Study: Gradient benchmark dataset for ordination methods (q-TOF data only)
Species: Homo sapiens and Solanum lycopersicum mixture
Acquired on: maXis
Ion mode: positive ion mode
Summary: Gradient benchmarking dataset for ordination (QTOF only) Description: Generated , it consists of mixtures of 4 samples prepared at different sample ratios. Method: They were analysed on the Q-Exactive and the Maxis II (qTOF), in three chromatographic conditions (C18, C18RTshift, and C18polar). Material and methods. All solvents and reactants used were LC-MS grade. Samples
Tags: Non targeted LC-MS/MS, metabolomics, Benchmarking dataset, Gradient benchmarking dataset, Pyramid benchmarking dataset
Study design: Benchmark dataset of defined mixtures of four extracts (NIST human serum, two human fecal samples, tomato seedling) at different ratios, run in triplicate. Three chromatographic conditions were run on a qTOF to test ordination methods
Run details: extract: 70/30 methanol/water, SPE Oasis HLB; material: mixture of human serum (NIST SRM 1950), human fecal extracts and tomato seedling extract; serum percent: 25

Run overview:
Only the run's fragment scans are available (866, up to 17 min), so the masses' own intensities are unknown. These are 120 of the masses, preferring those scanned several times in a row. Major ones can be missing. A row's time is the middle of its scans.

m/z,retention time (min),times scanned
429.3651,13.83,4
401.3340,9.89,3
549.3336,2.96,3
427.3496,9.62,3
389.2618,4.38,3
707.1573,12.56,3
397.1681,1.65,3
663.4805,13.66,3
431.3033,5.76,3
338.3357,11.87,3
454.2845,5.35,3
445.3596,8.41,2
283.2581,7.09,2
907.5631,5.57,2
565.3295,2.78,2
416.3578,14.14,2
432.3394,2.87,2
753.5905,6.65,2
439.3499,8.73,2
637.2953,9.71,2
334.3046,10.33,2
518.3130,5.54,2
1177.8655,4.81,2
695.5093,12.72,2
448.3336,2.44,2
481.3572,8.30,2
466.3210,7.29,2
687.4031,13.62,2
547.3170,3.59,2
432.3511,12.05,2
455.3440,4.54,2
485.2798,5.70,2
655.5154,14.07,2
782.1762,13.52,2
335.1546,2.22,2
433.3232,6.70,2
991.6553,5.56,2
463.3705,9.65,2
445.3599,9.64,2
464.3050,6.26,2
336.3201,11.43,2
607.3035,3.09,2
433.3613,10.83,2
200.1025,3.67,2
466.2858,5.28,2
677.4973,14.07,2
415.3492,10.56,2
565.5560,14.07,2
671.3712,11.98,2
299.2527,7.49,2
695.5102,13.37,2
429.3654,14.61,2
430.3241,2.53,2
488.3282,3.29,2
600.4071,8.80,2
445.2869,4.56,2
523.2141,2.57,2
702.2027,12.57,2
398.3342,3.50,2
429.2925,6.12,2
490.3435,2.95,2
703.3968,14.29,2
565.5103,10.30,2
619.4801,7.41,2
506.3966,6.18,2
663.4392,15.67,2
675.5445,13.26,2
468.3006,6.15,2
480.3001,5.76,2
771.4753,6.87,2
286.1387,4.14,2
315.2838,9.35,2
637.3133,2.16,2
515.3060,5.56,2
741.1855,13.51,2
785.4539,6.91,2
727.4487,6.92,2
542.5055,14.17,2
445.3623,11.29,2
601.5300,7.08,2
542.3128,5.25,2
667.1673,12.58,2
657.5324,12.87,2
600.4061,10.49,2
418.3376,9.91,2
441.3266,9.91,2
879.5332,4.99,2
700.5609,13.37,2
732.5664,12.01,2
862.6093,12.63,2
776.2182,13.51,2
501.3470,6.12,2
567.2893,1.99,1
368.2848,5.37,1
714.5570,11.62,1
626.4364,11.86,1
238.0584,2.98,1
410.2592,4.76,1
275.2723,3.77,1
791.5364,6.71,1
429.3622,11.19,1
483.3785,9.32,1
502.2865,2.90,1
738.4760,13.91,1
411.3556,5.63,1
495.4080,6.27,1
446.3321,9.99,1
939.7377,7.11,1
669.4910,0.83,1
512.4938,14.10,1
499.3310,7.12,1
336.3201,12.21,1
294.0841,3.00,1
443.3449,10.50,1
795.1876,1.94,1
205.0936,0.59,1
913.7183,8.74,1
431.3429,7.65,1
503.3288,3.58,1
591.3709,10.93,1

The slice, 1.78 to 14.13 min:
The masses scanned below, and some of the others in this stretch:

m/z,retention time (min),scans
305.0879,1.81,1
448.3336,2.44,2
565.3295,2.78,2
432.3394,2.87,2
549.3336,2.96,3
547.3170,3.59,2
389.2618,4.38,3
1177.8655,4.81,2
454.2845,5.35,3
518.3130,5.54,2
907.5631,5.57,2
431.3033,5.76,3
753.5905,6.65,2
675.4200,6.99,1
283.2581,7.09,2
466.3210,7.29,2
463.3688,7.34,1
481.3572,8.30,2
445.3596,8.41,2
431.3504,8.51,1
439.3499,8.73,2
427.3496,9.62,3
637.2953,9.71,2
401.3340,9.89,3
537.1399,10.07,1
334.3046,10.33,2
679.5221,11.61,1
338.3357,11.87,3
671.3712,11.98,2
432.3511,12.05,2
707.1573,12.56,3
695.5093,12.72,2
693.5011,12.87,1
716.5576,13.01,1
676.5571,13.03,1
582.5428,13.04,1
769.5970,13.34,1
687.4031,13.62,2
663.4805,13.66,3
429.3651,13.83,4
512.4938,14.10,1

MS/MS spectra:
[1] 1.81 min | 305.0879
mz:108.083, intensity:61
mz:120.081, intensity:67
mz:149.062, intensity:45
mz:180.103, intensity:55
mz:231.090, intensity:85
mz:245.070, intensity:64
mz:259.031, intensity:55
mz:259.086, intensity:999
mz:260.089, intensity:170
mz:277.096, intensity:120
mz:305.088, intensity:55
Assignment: [M+H]+ of C18H12N2O3; a weak lead is O=C(O)c1cc2c([nH]c3ccccc32)c(-c2ccc(O)cc2)n1 or something close to it.
Candidates for C18H12N2O3 [M+H]+, with the chance of each: O=C(O)c1cc2c([nH]c3ccccc32)c(-c2ccc(O)cc2)n1 (28%); O=C(O)c1cc2c([nH]c3ccccc32)c(-c2cccc(O)c2)n1 (13%); 6-phenoxy-9H-pyrido[3,4-b]indole-3-carboxylic acid, O=C(O)c1cc2c(cn1)[nH]c1ccc(Oc3ccccc3)cc12 (5%); other (54%)
Peak assignments: m/z 305.088 precursor; m/z 277.096 C17H13N2O2+ loss of CO; m/z 259.086 C17H11N2O+ loss of CH2O2; m/z 245.070 C16H9N2O+ loss of C2H4O2; m/z 231.090 C16H11N2+ loss of C2H2O3

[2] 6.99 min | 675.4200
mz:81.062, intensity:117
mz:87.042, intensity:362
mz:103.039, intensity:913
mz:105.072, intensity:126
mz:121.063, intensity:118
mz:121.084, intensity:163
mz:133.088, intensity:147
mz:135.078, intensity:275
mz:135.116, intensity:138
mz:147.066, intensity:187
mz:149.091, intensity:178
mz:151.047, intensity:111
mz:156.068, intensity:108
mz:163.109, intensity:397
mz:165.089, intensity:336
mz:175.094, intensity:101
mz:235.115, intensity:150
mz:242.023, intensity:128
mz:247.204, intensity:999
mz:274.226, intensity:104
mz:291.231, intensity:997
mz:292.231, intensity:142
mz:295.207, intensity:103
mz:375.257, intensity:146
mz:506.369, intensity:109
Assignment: Tentative composition C37H59N2O9+.
Peak assignments: m/z 506.369 C26H52NO8+ loss of C11H7NO; m/z 295.207 C21H27O+; m/z 291.231 C19H31O2+; m/z 235.115 C10H19O6+; m/z 165.089 C10H13O2+; m/z 163.109 C6H15N2O3+; m/z 149.091 C5H13N2O3+; m/z 147.066 C6H11O4+; m/z 135.116 C10H15+; m/z 135.078 C4H11N2O3+; m/z 121.063 C3H9N2O3+; m/z 103.039 C4H7O3+

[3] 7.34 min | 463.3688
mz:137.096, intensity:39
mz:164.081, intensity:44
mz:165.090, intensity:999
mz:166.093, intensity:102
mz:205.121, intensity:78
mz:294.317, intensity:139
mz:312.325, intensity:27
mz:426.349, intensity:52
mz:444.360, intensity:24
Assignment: Tentative composition C31H47N2O+. Another ion of the same compound would help confirm this. Some main peaks are unassigned, so the spectrum may be mixed.

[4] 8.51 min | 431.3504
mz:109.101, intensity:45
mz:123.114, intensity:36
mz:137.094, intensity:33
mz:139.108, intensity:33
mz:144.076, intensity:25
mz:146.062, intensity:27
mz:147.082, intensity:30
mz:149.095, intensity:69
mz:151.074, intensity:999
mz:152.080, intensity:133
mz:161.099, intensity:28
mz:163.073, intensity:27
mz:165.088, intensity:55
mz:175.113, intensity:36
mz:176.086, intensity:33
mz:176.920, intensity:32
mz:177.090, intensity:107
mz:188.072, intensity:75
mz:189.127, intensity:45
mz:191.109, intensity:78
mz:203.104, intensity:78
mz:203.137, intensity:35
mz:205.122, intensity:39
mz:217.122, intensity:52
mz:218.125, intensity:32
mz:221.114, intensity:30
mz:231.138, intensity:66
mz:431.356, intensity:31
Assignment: Likely formula C28H46O3 ([M+H]+, ion C28H47O3+). Likely class: Prenol lipids.
Candidates for C28H46O3 [M+H]+, with the chance of each: Cc1c(O)cc2c(c1C)OC(C)(C(=O)CCC(C)CCCC(C)CCCC(C)C)CC2 (in silico) (8%); Cc1c(O)cc2c(c1C)OC(C)(CCCC(C)CCCC(C)CCCC(C)C)CC2=O (4%); other (88%)
Peak assignments: m/z 431.356 precursor; m/z 231.138 C15H19O2+; m/z 217.122 C14H17O2+; m/z 191.109 C12H15O2+; m/z 189.127 C13H17O+; m/z 177.090 C11H13O2+; m/z 151.074 C9H11O2+; m/z 149.095 C10H13O+; m/z 109.101 C8H13+

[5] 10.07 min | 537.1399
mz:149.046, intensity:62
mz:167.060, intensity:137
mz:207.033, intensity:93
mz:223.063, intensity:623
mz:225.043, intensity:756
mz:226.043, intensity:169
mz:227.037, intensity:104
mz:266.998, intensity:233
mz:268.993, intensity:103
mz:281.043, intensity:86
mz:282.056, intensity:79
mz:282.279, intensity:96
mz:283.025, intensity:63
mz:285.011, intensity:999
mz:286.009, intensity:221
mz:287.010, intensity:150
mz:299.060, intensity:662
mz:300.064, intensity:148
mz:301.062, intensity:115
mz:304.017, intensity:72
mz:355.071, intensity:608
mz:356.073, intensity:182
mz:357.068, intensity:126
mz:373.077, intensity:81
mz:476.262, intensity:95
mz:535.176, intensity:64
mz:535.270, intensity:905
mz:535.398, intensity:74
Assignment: Reads as siloxane background ion.

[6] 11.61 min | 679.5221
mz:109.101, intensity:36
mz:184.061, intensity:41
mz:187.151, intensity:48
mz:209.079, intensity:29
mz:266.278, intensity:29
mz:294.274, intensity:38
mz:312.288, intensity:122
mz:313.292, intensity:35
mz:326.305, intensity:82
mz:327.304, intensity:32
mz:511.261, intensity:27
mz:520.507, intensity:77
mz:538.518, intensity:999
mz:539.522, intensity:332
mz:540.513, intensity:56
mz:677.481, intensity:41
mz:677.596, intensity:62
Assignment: Reads as inorganic or metal-containing ion.

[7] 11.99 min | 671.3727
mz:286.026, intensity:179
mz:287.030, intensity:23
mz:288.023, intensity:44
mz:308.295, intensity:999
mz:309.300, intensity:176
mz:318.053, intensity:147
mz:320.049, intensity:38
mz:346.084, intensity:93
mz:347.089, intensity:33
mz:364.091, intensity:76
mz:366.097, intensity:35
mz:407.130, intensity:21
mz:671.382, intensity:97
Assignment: Tentative composition C38H56ClN2O6+.
Candidates for C38H55ClN2O6 [M+H]+, with the chance of each: CCCCCCCCC=CCCCCCCCC(=O)NCCOCc1nc(C)c(C(=O)OC)c(-c2ccccc2Cl)c1C(=O)OCC (in silico) (21%); other (79%)
Peak assignments: m/z 671.382 precursor; m/z 308.295 C20H38NO+

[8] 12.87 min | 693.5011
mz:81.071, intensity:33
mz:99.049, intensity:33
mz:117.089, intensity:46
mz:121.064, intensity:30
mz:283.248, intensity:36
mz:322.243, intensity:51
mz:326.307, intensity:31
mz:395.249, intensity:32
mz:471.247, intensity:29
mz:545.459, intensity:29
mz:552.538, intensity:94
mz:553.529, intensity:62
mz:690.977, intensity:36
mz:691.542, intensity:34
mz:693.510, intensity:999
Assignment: Tentative composition C42H70NaO6+. Another ion of the same compound would help confirm this.

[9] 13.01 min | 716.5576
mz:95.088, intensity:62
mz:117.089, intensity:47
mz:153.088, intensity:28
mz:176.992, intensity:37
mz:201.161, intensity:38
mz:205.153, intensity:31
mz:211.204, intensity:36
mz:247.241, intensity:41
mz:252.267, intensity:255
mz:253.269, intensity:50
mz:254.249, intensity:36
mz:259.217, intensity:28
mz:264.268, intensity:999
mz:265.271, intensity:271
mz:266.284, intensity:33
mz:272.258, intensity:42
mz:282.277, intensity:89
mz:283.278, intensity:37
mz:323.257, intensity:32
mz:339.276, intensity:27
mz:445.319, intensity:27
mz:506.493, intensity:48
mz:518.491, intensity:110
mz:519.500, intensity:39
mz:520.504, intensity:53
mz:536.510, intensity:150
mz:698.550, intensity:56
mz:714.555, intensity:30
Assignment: A weak lead: HexCer 34:1;O3, C40H77NO9, [M+H]+.
Peak assignments: m/z 698.550 C40H76NO8+ loss of H2O; m/z 536.510 C34H66NO3+ loss of C6H12O6; m/z 520.504 C34H66NO2+ loss of C6H12O7; m/z 518.491 C34H64NO2+ loss of C6H14O7; m/z 506.493 C33H64NO2+; m/z 282.277 C18H36NO+; m/z 272.258 C16H34NO2+; m/z 264.268 C18H34N+; m/z 252.267 C17H34N+; m/z 247.241 C18H31+

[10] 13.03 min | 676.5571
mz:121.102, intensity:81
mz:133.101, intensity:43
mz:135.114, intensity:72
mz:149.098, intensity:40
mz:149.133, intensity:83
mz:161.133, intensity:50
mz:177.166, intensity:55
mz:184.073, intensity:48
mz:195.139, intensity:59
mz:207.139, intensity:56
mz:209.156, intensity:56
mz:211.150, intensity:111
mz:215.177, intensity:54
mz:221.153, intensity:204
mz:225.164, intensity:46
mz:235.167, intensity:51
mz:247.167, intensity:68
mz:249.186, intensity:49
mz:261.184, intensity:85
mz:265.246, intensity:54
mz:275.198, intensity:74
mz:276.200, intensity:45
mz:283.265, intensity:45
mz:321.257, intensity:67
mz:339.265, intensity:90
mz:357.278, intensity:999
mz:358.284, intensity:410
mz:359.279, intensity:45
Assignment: Tentative composition C42H75O6+. What was isolated is the M+1 isotope of that ion.

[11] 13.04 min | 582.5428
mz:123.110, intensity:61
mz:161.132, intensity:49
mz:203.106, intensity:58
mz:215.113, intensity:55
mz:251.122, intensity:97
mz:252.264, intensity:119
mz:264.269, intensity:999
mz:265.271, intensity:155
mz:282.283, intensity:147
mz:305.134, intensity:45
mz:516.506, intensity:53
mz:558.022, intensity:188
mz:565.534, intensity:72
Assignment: A weak lead: Cer 36:1;O3, C36H71NO4, [M+H]+.
Peak assignments: m/z 264.269 C18H34N+; m/z 161.132 C12H17+

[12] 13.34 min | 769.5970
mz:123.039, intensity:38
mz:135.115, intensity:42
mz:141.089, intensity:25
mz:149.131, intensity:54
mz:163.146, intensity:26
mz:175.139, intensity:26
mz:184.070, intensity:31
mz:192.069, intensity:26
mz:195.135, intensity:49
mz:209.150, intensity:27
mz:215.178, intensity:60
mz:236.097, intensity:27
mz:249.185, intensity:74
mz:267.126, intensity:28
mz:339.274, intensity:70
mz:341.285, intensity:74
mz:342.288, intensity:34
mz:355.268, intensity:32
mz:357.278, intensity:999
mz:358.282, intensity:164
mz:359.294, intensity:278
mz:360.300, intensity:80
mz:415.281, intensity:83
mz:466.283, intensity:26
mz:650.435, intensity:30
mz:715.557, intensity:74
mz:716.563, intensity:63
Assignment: Tentative composition C48H81O7+. Another ion of the same compound would help confirm this.
Peak assignments: m/z 715.557 C44H75O7+ loss of C4H6; m/z 415.281 C26H39O4+; m/z 359.294 C24H39O2+; m/z 357.278 C24H37O2+; m/z 341.285 C24H37O+; m/z 249.185 C16H25O2+; m/z 215.178 C16H23+; m/z 149.131 C11H17+; m/z 135.115 C10H15+

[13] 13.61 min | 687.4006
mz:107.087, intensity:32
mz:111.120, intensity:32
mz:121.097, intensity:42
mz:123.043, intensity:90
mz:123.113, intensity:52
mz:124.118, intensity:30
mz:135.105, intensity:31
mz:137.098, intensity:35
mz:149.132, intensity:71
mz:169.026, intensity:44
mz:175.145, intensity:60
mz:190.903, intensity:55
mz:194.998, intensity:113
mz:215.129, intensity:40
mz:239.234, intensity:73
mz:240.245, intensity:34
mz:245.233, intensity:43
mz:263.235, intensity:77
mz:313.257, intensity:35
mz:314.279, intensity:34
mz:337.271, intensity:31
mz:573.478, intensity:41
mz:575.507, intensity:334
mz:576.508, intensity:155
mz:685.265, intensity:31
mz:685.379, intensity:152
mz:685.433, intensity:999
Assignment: Tentative composition C44H56NaO5+. Another ion of the same compound would help confirm this.

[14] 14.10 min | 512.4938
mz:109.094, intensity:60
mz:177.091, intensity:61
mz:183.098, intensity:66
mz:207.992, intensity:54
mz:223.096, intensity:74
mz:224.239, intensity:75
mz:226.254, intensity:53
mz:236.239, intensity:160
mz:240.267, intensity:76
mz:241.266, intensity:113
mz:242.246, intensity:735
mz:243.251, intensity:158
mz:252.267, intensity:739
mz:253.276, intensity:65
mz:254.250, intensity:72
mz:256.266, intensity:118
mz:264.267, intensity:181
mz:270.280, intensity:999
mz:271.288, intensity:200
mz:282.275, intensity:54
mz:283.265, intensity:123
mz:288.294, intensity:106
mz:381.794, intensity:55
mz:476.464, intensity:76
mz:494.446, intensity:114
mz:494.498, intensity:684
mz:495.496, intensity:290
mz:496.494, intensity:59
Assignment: Likely the lipid Cer 32:1;O2 (C32H63NO3, [M+H]+). What was isolated is the M+2 isotope of that ion.

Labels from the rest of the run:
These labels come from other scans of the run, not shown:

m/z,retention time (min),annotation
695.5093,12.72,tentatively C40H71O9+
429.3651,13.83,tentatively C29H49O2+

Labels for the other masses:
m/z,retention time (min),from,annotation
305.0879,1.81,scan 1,"tentatively O=C(O)c1cc2c([nH]c3ccccc32)c(-c2ccc(O)cc2)n1 or an isomer, C18H12N2O3 [M+H]+"
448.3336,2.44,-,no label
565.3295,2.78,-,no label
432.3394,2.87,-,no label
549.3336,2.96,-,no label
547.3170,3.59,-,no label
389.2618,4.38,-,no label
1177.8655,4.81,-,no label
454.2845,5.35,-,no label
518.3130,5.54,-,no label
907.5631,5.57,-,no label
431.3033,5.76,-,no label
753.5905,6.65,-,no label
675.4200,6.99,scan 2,tentatively C37H59N2O9+
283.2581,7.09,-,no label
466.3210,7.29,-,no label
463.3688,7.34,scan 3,tentatively C31H47N2O+ (the spectrum may be mixed)
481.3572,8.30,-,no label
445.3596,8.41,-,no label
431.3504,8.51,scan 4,probably C28H46O3 [M+H]+
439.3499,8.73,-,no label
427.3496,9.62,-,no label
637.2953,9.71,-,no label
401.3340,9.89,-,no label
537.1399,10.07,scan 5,probably a siloxane background ion
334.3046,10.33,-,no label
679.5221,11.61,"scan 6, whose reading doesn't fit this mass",no label
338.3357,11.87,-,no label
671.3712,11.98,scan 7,tentatively C38H56ClN2O6+
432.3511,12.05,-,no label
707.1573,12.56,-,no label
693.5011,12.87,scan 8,tentatively C42H70NaO6+
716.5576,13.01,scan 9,"tentatively HexCer 34:1;O3, C40H77NO9 [M+H]+"
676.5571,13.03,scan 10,perhaps an isotope peak of C42H75O6+
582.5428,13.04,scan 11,"tentatively Cer 36:1;O3, C36H71NO4 [M+H]+"
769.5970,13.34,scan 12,tentatively C48H81O7+
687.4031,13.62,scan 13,tentatively C44H56NaO5+
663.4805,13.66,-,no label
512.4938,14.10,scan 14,perhaps an isotope peak of C32H64NO3+